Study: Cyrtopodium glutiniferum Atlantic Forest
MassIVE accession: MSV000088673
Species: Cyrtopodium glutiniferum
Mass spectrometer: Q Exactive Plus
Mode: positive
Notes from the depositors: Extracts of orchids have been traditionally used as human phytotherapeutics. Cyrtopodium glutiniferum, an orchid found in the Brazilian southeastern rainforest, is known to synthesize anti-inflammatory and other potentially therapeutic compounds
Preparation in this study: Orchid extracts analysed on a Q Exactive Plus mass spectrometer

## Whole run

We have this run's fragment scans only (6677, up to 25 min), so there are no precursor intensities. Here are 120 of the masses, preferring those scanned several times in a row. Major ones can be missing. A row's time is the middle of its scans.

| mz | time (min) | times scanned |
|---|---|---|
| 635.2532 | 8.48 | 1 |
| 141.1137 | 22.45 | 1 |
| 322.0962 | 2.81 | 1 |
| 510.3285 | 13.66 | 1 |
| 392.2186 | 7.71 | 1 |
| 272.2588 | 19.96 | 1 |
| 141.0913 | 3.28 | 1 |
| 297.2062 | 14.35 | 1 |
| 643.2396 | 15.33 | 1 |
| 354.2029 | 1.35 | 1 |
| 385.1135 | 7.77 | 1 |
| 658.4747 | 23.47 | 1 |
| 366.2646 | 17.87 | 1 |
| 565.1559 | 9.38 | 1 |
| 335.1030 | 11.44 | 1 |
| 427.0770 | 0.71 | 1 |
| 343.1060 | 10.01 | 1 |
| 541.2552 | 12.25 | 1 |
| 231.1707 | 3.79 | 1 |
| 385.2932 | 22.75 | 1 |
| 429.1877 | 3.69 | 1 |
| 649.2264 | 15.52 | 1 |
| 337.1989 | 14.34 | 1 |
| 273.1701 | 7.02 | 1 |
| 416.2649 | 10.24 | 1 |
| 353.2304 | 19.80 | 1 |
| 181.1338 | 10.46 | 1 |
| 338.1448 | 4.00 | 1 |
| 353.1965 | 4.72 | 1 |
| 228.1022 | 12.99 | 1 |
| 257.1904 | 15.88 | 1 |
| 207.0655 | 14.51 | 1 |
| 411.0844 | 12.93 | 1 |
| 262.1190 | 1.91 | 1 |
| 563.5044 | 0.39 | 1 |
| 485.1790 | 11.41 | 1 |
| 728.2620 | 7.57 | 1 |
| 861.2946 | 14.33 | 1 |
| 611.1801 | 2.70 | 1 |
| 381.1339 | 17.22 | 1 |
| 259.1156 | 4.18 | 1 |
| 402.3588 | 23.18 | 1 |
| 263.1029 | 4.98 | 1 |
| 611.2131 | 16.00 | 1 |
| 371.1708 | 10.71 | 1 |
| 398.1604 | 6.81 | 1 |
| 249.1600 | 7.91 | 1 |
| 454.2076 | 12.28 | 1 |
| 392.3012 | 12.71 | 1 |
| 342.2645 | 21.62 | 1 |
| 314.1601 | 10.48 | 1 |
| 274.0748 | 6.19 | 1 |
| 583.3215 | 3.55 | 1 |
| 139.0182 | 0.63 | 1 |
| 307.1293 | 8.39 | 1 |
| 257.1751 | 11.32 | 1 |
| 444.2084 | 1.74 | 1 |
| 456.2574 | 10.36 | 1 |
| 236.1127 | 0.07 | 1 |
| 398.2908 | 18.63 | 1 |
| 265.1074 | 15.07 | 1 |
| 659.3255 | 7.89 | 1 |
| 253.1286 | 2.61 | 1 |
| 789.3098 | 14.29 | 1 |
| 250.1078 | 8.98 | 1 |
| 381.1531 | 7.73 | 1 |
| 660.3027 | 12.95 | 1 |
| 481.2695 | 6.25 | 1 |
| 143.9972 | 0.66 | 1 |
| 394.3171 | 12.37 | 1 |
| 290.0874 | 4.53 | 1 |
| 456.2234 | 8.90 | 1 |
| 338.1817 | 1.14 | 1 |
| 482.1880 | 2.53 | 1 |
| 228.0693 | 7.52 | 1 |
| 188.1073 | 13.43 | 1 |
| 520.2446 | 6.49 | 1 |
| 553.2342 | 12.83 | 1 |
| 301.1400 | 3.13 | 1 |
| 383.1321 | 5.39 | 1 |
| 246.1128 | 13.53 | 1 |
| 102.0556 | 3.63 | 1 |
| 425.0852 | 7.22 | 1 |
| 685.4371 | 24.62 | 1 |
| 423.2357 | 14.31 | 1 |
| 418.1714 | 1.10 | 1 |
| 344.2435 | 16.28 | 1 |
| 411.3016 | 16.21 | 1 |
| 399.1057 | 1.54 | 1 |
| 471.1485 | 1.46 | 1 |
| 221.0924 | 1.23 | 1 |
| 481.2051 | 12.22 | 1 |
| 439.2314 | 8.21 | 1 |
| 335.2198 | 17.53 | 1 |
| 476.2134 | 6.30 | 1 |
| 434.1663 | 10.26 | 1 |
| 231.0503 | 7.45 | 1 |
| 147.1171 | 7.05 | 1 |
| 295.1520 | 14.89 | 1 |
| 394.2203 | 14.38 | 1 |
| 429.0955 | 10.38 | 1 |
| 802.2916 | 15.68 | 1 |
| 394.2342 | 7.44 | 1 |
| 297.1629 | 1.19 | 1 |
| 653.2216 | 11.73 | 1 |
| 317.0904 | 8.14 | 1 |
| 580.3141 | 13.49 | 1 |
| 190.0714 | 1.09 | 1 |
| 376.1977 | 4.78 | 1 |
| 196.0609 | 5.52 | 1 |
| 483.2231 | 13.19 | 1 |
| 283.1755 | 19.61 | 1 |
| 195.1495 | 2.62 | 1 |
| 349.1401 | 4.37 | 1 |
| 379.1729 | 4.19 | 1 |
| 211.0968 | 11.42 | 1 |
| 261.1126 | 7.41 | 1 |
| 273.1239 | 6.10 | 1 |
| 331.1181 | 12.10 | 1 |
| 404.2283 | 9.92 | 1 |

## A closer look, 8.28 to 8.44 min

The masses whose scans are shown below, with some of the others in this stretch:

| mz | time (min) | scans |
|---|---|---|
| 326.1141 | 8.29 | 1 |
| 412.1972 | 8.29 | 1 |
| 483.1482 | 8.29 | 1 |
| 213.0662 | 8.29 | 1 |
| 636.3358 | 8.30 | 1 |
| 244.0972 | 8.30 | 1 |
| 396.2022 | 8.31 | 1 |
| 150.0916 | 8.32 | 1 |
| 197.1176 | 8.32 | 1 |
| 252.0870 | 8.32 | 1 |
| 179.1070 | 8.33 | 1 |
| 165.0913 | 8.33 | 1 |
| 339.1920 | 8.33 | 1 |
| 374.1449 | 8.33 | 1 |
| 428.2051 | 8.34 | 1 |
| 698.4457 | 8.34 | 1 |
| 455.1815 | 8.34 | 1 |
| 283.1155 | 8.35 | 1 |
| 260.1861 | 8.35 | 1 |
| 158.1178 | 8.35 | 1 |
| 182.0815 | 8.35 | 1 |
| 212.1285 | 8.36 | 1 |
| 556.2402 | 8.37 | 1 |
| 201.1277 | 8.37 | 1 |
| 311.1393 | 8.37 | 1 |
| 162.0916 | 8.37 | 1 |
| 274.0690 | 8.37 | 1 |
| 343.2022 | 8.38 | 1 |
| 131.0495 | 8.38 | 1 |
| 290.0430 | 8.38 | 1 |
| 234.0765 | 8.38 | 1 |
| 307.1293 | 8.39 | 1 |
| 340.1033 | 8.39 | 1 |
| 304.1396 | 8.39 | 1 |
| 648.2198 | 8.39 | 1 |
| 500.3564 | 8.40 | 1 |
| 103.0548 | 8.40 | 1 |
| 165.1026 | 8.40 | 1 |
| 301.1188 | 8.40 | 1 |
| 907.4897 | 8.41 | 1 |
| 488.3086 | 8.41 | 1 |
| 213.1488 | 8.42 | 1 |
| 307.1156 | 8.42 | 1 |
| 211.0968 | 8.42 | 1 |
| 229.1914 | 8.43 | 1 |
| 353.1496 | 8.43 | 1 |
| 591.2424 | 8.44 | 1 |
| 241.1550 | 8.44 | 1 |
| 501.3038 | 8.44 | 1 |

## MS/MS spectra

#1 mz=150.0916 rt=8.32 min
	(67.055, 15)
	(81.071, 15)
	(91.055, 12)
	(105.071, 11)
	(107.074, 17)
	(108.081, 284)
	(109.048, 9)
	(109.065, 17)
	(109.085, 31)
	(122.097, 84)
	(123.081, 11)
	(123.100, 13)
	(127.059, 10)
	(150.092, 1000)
The ion is C9H12NO+. Estimated probability 1.00.
Fragment ions:
- 67.055: C5H7+ (C4H5NO lost)
- 81.071: C6H9+ (C3H3NO lost)
- 91.055: C7H7+ (C2H5NO lost)
- 108.081: C7H10N+ (C2H2O lost)
- 109.065: C7H9O+ (C2H3N lost)
- 122.097: C8H12N+ (CO lost)
- 150.092: C9H12NO+ (precursor)

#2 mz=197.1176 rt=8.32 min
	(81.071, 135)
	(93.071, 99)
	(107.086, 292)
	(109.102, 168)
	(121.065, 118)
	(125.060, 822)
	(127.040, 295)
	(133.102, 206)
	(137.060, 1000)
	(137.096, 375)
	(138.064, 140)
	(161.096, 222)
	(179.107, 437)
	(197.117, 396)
The ion is C11H17O3+. Estimated probability 1.00.
Fragment ions:
- 81.071: C6H9+
- 93.071: C7H9+
- 107.086: C8H11+ (C3H6O3 lost)
- 109.102: C8H13+ (C3H4O3 lost)
- 121.065: C8H9O+ (C3H8O2 lost)
- 125.060: C7H9O2+ (C4H8O lost)
- 127.040: C6H7O3+ (C5H10 lost)
- 133.102: C10H13+ (CH2O2 + H2O lost)
- 137.060: C8H9O2+ (C3H8O lost)
- 137.096: C9H13O+ (C2H4O2 lost)
- 161.096: C11H13O+ (2 H2O lost)
- 179.107: C11H15O2+ (H2O lost)
- 197.117: C11H17O3+ (precursor)

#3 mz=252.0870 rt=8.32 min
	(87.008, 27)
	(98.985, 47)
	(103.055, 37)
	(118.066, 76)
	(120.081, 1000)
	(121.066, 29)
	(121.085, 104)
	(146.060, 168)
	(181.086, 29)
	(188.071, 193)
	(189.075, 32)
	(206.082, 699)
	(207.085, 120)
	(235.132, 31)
Likely n-carboxyacetyl-d-phenylalanine, O=C(O)CC(=O)NC(Cc1ccccc1)C(=O)O (C12H13NO5, [M+H]+). Estimated probability 0.73. Likely class: Carboxylic acids and derivatives.
Fragment ions:
- 118.066: C8H8N+
- 120.081: C8H10N+ phenylalanine immonium
- 146.060: C9H8NO+
- 188.071: C11H10NO2+ (CH2O2 + H2O lost)
- 206.082: C11H12NO3+ (CH2O2 lost)
Candidates for C12H13NO5 [M+H]+, with the chance of each:
- n-carboxyacetyl-d-phenylalanine, O=C(O)CC(=O)NC(Cc1ccccc1)C(=O)O: 0.73
- other: 0.27

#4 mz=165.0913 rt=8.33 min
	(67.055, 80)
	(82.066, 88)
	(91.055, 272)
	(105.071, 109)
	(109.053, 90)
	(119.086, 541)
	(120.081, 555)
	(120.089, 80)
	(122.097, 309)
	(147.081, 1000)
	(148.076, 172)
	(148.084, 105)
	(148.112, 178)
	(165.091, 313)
Precursor loses H2O to 147.081, CH2O2 to 119.086, C2H4O2 to 105.071. Low-mass fragments fit 147.081 C10H11O+, 120.081 C8H10N+, 119.086 C9H11+, 105.071 C8H9+, 91.055 C7H7+, 67.055 C5H7+. Commonly read as 120.081 (phenylalanine immonium), 91.055 (benzyl or tropylium), though other structures fit.

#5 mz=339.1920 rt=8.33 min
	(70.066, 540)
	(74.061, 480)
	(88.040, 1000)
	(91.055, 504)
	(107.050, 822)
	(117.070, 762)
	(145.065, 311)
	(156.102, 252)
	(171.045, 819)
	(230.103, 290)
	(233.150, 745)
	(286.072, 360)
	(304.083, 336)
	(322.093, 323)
C17H27N2O5+; most likely C17H26N2O5 as [M+H]+. No structure assigned. Estimated probability 0.92. Likely class: Carboxylic acids and derivatives.
Fragment ions:
- 70.066: C4H8N+
- 74.061: C3H8NO+
- 88.040: C3H6NO2+
- 91.055: C7H7+
- 107.050: C7H7O+
- 117.070: C9H9+
- 145.065: C10H9O+
- 156.102: C8H14NO2+
- 171.045: C11H7O2+
- 230.103: C10H16NO5+
- 233.150: C10H21N2O4+

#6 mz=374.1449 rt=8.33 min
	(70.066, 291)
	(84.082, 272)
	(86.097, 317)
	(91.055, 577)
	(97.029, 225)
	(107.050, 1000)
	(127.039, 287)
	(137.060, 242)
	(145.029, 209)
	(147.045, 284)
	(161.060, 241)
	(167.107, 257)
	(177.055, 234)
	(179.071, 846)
The ion is C16H24NO9+. Estimated probability 0.99.
Fragment ions:
- 91.055: C7H7+
- 97.029: C5H5O2+
- 107.050: C7H7O+
- 127.039: C6H7O3+
- 137.060: C8H9O2+
- 145.029: C9H5O2+
- 147.045: C9H7O2+
- 161.060: C10H9O2+
- 167.107: C10H15O2+
- 177.055: C10H9O3+
- 179.071: C10H11O3+

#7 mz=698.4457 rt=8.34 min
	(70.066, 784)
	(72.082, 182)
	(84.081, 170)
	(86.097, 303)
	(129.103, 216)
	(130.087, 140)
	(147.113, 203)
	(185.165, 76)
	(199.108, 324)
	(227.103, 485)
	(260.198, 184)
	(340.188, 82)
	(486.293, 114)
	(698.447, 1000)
C33H60N7O9+; most likely C33H59N7O9 as [M+H]+. No structure assigned. Estimated probability 0.99.
Fragment ions:
- 70.066: C4H8N+
- 72.082: C4H10N+
- 84.081: C5H10N+
- 86.097: C5H12N+
- 129.103: C6H13N2O+
- 130.087: C6H12NO2+
- 147.113: C6H15N2O2+
- 185.165: C10H21N2O+
- 199.108: C9H15N2O3+
- 227.103: C10H15N2O4+
- 260.198: C12H26N3O3+
- 486.293: C22H40N5O7+
- 698.447: C33H60N7O9+ (precursor)

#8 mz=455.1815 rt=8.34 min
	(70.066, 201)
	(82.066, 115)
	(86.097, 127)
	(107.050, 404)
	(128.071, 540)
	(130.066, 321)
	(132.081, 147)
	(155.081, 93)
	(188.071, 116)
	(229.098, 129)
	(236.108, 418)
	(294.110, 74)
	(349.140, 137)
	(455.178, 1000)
Low-mass fragments fit 132.081 C9H10N+, 130.066 C9H8N+, 128.071 C6H10NO2+, 107.050 C7H7O+, 86.097 C5H12N+, 82.066 C5H8N+, 70.066 C4H8N+. Commonly read as 130.066 (indole methylene), 86.097 (leucine or isoleucine immonium), 70.066 (proline immonium), though other structures fit.

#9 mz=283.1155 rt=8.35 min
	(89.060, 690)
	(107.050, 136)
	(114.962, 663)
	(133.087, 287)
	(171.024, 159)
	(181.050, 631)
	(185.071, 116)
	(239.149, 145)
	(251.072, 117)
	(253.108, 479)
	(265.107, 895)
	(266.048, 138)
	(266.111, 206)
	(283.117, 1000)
Ion formula probably C12H20NaO6+. This spectrum alone may not be enough to confirm it.

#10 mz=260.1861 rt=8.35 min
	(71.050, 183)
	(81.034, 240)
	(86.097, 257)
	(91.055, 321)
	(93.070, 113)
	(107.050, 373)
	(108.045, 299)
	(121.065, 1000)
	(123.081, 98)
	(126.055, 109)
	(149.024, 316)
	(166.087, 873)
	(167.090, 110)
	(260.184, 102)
Ion formula probably C13H26NO4+. This spectrum alone may not be enough to confirm it. Estimated probability 0.71.
Fragment ions:
- 71.050: C4H7O+
- 81.034: C5H5O+
- 91.055: C7H7+
- 93.070: C7H9+
- 107.050: C7H7O+
- 121.065: C8H9O+
- 123.081: C8H11O+
- 260.184: C13H26NO4+ (precursor)

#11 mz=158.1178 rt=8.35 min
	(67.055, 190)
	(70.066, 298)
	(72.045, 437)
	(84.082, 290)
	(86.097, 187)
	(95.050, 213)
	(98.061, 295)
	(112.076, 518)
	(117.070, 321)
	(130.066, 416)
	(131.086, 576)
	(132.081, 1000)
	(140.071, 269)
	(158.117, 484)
C8H16NO2+; most likely C8H15NO2 as [M+H]+. No structure assigned. Estimated probability 0.83.
Fragment ions:
- 67.055: C5H7+ (C3H9NO2 lost)
- 70.066: C4H8N+ (C4H8O2 lost)
- 72.045: C3H6NO+ (C5H10O lost)
- 84.082: C5H10N+ (C3H6O2 lost)
- 86.097: C5H12N+ (C3H4O2 lost)
- 95.050: C6H7O+
- 98.061: C5H8NO+ (C3H8O lost)
- 112.076: C6H10NO+ (C2H6O lost)
- 158.117: C8H16NO2+ (precursor)

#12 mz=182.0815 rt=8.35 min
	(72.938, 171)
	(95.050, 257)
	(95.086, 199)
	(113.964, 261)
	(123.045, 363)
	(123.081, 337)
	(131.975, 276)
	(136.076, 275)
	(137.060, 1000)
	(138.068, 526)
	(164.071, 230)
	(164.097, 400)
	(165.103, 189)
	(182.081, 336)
C9H12NO3+; most likely C9H11NO3 as [M+H]+. No structure assigned. Estimated probability 0.78.
Fragment ions:
- 95.050: C6H7O+ (C3H5NO2 lost)
- 95.086: C7H11+ (C2HNO3 lost)
- 123.045: C7H7O2+ (C2H5NO lost)
- 123.081: C8H11O+ (CHNO2 lost)
- 136.076: C8H10NO+ (CH2O2 lost)
- 137.060: C8H9O2+ (CH3NO lost)
- 138.068: C8H10O2+•
- 164.071: C9H10NO2+ (H2O lost)
- 182.081: C9H12NO3+ (precursor)

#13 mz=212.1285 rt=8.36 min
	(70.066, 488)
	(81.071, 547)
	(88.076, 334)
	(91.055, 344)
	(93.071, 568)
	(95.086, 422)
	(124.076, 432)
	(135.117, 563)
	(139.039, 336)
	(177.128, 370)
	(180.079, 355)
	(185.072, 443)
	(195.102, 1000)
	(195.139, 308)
The ion is C11H18NO3+. Estimated probability 1.00.
Fragment ions:
- 81.071: C6H9+
- 91.055: C7H7+
- 93.071: C7H9+
- 95.086: C7H11+
- 135.117: C10H15+ (CH3NO3 lost)
- 139.039: C7H7O3+ (C4H11N lost)
- 180.079: C10H12O3+•
- 195.102: C11H15O3+ (NH3 lost)

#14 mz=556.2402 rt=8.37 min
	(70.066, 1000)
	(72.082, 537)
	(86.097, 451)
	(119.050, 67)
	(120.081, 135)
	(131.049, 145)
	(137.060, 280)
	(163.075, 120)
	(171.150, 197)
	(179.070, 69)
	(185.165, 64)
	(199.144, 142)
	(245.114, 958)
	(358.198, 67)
The ion is C26H38NO12+. Estimated probability 1.00.
Fragment ions:
- 119.050: C8H7O+
- 131.049: C9H7O+
- 137.060: C8H9O2+
- 163.075: C10H11O2+
- 179.070: C10H11O3+

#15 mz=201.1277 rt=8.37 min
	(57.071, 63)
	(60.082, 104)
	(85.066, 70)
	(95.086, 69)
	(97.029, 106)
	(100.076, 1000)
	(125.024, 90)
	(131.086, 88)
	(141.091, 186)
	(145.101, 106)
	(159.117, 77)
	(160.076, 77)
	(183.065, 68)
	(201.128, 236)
The ion is C14H17O+. This ion alone may not settle the call. Much of the strong signal is not assigned to this ion.

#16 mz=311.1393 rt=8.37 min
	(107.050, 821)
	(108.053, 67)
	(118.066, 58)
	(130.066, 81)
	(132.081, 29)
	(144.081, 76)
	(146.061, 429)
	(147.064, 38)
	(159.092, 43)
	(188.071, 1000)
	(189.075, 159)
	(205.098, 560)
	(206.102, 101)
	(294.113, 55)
[M+H]+ of C18H18N2O3; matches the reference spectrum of c1ccc2c(CC(NCc3ccccc3O)C(=O)O)c[nH]c2c1.
Fragment ions:
- 107.050: C7H7O+ (*Cc1ccccc1O)
- 118.066: C8H8N+ (*c1c[nH]c2ccccc12)
- 130.066: C9H8N+ indolylmethyl (quinolinium)
- 132.081: C9H10N+ (*Cc1c[nH]c2ccccc12)
- 144.081: C10H10N+
- 146.061: C9H8NO+
- 159.092: C10H11N2+ tryptophan immonium
- 188.071: C11H10NO2+ (*C(Cc1c[nH]c2ccccc12)C(=O)O)
- 205.098: C11H13N2O2+ (*NC(Cc1c[nH]c2ccccc12)C(=O)O)
- 294.113: C18H16NO3+ (NH3 lost)

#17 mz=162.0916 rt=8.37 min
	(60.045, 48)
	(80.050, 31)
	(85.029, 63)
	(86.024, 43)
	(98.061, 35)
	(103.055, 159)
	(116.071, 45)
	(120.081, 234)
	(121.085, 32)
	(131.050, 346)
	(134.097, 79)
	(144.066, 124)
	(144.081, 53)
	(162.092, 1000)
The ion is C10H12NO+. Estimated probability 0.99.
Fragment ions:
- 60.045: C2H6NO+
- 80.050: C5H6N+ (C5H6O lost)
- 98.061: C5H8NO+ (C5H4 lost)
- 103.055: C8H7+ (C2H5NO lost)
- 120.081: C8H10N+ (C2H2O lost)
- 131.050: C9H7O+ (CH5N lost)
- 134.097: C9H12N+ (CO lost)
- 144.081: C10H10N+ (H2O lost)
- 162.092: C10H12NO+ (precursor)

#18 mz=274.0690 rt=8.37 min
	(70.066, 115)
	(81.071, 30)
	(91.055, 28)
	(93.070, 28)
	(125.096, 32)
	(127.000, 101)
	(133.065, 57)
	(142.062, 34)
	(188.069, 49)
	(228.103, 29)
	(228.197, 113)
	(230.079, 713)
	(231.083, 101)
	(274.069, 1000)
Appears at about the same time as scan 3, and together they fit one molecule, C12H13NO5, as [M+H]+ there and [M+Na]+ here. So this ion is probably C12H13NNaO5+.
Fragment ions:
- 70.066: C4H8N+
- 81.071: C6H9+
- 127.000: C3H4NaO4+
- 133.065: C9H9O+
- 188.069: C9H11NNaO2+ (C3H2O3 lost)
- 230.079: C11H13NNaO3+ (CO2 lost)
- 274.069: C12H13NNaO5+ (precursor)

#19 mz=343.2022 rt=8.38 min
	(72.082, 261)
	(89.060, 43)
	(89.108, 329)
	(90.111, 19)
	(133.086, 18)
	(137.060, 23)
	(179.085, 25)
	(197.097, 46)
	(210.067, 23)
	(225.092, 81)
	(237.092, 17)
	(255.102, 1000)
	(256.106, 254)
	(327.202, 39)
C20H27N2O3+; most likely C20H26N2O3 as [M+H]+. No structure assigned. Estimated probability 0.72.
Fragment ions:
- 72.082: C4H10N+
- 89.108: C4H13N2+
- 197.097: C14H13O+
- 225.092: C15H13O2+
- 255.102: C16H15O3+ (C4H12N2 lost)

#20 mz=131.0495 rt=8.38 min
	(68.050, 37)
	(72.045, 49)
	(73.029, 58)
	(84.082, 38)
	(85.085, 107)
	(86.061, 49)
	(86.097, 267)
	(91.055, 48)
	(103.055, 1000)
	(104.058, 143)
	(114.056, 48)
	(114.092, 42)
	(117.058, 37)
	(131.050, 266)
Precursor loses CO to 103.055. Low-mass fragments fit 103.055 C8H7+.

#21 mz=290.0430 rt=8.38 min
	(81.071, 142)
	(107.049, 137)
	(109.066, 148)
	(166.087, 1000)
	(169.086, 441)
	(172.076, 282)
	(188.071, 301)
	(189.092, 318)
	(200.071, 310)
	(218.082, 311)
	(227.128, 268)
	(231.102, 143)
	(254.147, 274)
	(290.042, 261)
Comes out with scan 3, and the two masses fit one molecule, C12H13NO5, as [M+H]+ there and [M+K]+ here. Tentatively n-carboxyacetyl-d-phenylalanine, O=C(O)CC(=O)NC(Cc1ccccc1)C(=O)O (C12H13NO5, [M+K]+). Estimated probability 0.67. Likely class: Carboxylic acids and derivatives. This ion alone may not settle the call.
Fragment ions:
- 81.071: C6H9+
- 107.049: C7H7O+
- 109.066: C7H9O+
- 166.087: C9H12NO2+
- 169.086: C9H13O3+
- 188.071: C11H10NO2+
- 200.071: C12H10NO2+
- 290.042: C12H13KNO5+ (precursor)

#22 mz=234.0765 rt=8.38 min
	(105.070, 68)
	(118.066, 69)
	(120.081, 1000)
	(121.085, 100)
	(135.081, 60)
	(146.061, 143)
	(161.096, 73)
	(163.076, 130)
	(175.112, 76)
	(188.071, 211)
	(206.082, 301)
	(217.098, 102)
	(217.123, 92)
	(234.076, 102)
Elutes with scan 3, and together they fit one molecule, C12H13NO5, as [M+H]+ there and [M+H-H2O]+ here. That would make the ion C12H12NO4+.
Fragment ions:
- 105.070: C8H9+
- 118.066: C8H8N+
- 120.081: C8H10N+
- 135.081: C9H11O+ (C3HNO3 lost)
- 146.061: C9H8NO+ (C3H4O3 lost)
- 163.076: C10H11O2+ (C2HNO2 lost)
- 188.071: C11H10NO2+ (CH2O2 lost)
- 206.082: C11H12NO3+ (CO lost)
- 234.076: C12H12NO4+ (precursor)

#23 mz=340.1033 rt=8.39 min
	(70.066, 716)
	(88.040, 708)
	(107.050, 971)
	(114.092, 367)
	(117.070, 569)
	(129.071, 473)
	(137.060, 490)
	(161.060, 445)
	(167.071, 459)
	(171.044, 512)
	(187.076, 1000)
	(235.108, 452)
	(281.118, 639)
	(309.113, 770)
C15H18NO8+; most likely C15H17NO8 as [M+H]+. No structure assigned. Estimated probability 0.78.
Fragment ions:
- 70.066: C4H8N+
- 88.040: C3H6NO2+
- 107.050: C7H7O+
- 114.092: C6H12NO+
- 117.070: C9H9+
- 129.071: C10H9+
- 137.060: C8H9O2+
- 161.060: C10H9O2+
- 167.071: C9H11O3+
- 171.044: C11H7O2+
- 187.076: C12H11O2+

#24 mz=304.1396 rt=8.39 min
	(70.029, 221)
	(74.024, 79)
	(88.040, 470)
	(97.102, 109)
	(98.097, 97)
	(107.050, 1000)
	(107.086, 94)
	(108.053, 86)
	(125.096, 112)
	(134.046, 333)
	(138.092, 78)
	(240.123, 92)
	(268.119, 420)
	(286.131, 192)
The ion is C13H22NO7+. Estimated probability 1.00. Likely class: Carboxylic acids and derivatives.
Fragment ions:
- 70.029: C3H4NO+
- 74.024: C2H4NO2+
- 88.040: C3H6NO2+
- 97.102: C7H13+
- 98.097: C6H12N+
- 107.050: C7H7O+
- 107.086: C8H11+
- 125.096: C8H13O+
- 134.046: C4H8NO4+
- 138.092: C8H12NO+
- 268.119: C13H18NO5+ (2 H2O lost)
- 286.131: C13H20NO6+ (H2O lost)

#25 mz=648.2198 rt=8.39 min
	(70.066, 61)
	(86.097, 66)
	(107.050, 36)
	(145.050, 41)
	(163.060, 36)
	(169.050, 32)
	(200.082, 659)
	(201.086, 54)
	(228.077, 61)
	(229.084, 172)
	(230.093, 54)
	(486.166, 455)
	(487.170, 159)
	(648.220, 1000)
Low-mass fragments fit 107.050 C7H7O+, 86.097 C5H12N+, 70.066 C4H8N+.

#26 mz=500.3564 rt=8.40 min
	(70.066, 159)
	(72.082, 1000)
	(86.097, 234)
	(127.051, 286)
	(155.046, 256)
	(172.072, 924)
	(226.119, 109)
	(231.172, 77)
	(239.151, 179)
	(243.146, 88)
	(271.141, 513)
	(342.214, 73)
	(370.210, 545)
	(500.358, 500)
Low-mass fragments fit 172.072 C6H10N3O3+, 155.046 C6H7N2O3+, 127.051 C5H7N2O2+, 86.097 C5H12N+, 72.082 C4H10N+, 70.066 C4H8N+. Commonly read as 86.097 (leucine or isoleucine immonium), 70.066 (proline immonium), though other structures fit.

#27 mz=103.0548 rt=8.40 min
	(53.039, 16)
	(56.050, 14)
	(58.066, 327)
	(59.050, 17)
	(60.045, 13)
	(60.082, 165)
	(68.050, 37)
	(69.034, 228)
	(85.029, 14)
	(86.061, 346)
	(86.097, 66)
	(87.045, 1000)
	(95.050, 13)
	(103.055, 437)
The ion is C8H7+. Possibly formed in the source. Much of the strong signal is not assigned to this ion.

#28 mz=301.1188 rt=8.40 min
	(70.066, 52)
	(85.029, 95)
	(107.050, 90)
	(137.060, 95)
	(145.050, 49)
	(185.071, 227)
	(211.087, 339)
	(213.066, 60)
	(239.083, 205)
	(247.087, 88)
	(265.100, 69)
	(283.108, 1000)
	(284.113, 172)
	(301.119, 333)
C16H17N2O4+; most likely C16H16N2O4 as [M+H]+. No structure assigned. Estimated probability 0.95. Likely class: Harmala alkaloids.
Fragment ions:
- 70.066: C4H8N+
- 85.029: C4H5O2+
- 107.050: C7H7O+
- 137.060: C8H9O2+
- 145.050: C6H9O4+
- 185.071: C11H9N2O+
- 211.087: C13H11N2O+ (C3H6O3 lost)
- 213.066: C12H9N2O2+ (C4H8O2 lost)
- 239.083: C14H11N2O2+ (C2H6O2 lost)
- 247.087: C16H11N2O+ (3 H2O lost)
- 265.100: C16H13N2O2+ (2 H2O lost)
- 283.108: C16H15N2O3+ (H2O lost)
- 301.119: C16H17N2O4+ (precursor)
Candidates for C16H16N2O4 [M+H]+, with the chance of each:
- 3,4,5-trihydroxy-1-(9H-pyrido[3,4-b]indol-1-yl)pentan-1-one, O=C(CC(O)C(O)CO)c1nccc2c1[nH]c1ccccc12: 0.58
- 3,4,5-trihydroxy-2-(9H-pyrido[3,4-b]indol-1-yl)pentanal, O=CC(c1nccc2c1[nH]c1ccccc12)C(O)C(O)CO: 0.03
- other: 0.39

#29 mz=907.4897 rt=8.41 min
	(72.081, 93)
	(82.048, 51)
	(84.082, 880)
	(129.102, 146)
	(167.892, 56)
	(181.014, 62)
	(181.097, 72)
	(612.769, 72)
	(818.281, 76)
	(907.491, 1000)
Low-mass fragments fit 84.082 C5H10N+, 72.081 C4H10N+. Commonly read as 84.082 (lysine or pipecolate immonium), though other structures fit.

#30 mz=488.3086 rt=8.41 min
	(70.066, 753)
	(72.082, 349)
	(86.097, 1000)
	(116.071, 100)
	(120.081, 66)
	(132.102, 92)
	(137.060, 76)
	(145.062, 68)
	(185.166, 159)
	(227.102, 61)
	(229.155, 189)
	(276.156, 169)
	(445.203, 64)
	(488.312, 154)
C22H42N5O7+; most likely C22H41N5O7 as [M+H]+. No structure assigned. Estimated probability 0.92. Likely class: Polypeptides.
Fragment ions:
- 70.066: C4H8N+
- 72.082: C4H10N+
- 86.097: C5H12N+
- 116.071: C5H10NO2+
- 120.081: C8H10N+
- 132.102: C6H14NO2+
- 137.060: C8H9O2+
- 145.062: C5H9N2O3+
- 185.166: C10H21N2O+
- 229.155: C11H21N2O3+
- 488.312: C22H42N5O7+ (precursor)

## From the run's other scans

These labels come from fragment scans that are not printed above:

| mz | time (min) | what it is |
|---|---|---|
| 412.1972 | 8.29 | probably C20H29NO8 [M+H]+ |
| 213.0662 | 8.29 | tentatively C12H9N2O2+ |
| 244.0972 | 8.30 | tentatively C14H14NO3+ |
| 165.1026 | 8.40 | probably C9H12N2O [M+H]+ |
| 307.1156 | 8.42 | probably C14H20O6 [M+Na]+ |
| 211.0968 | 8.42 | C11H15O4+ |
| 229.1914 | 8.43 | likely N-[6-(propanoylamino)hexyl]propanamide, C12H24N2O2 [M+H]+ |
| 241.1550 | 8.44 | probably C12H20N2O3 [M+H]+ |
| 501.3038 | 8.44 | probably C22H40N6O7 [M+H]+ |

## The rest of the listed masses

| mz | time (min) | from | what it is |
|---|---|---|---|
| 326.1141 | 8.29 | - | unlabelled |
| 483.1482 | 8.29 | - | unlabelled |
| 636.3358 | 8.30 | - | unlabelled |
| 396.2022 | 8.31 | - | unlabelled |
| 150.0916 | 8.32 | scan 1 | C9H12NO+ |
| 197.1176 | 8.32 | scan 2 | C11H17O3+ |
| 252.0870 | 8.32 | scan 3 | likely n-carboxyacetyl-d-phenylalanine, C12H13NO5 [M+H]+ |
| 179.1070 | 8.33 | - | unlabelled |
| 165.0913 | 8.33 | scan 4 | unlabelled |
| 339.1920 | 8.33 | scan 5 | probably C17H26N2O5 [M+H]+ |
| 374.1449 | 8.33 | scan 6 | C16H24NO9+ |
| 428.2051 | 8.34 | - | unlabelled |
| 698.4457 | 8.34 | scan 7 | probably C33H59N7O9 [M+H]+ |
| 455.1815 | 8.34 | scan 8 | unlabelled |
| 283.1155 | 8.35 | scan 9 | tentatively C12H20NaO6+ |
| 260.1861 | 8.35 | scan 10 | tentatively C13H26NO4+ |
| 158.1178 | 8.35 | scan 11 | probably C8H15NO2 [M+H]+ |
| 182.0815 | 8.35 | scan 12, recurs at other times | probably C9H11NO3 [M+H]+ (perhaps background, or a peak's tail) |
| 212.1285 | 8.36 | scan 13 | C11H18NO3+ |
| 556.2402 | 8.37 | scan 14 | C26H38NO12+ |
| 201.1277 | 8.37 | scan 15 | probably C14H17O+ (the spectrum may be mixed) |
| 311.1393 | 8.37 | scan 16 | putatively O=C(O)C(Cc1c[nH]c2ccccc12)NCc1ccccc1O, C18H18N2O3 [M+H]+ |
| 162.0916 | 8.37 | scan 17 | C10H12NO+ |
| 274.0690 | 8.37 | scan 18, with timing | probably [M+Na]+ of the molecule that gives 252.0870 (likely n-carboxyacetyl-d-phenylalanine) |
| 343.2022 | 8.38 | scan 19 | probably C20H26N2O3 [M+H]+ |
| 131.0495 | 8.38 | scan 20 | unlabelled |
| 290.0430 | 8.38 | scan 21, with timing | probably [M+K]+ of the molecule that gives 252.0870 (likely n-carboxyacetyl-d-phenylalanine) |
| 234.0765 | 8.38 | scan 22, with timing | probably [M+H-H2O]+ of the molecule that gives 252.0870 (likely n-carboxyacetyl-d-phenylalanine) |
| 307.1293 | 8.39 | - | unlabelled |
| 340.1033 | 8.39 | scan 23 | probably C15H17NO8 [M+H]+ |
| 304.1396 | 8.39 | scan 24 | C13H22NO7+ |
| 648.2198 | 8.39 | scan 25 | unlabelled |
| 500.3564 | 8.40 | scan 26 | unlabelled |
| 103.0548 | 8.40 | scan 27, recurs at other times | probably C8H7+ (the spectrum may be mixed) (perhaps background, or a peak's tail) |
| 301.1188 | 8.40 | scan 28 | probably C16H16N2O4 [M+H]+ |
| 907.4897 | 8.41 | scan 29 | unlabelled |
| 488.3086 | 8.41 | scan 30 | probably C22H41N5O7 [M+H]+ |
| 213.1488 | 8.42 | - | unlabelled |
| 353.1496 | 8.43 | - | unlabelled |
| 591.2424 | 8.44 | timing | probably [2M+Na]+ of the molecule that gives 307.1156 (C14H20O6) |

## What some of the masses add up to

- At 8.32 min, 4 masses probably come from one molecule, likely n-carboxyacetyl-d-phenylalanine (C12H13NO5): 252.0870 [M+H]+, 274.0690 [M+Na]+, 290.0430 [M+K]+ and 234.0765 [M+H-H2O]+.
- At 8.42 min, 2 masses probably come from one molecule, C14H20O6: 307.1156 [M+Na]+ and 591.2424 [2M+Na]+.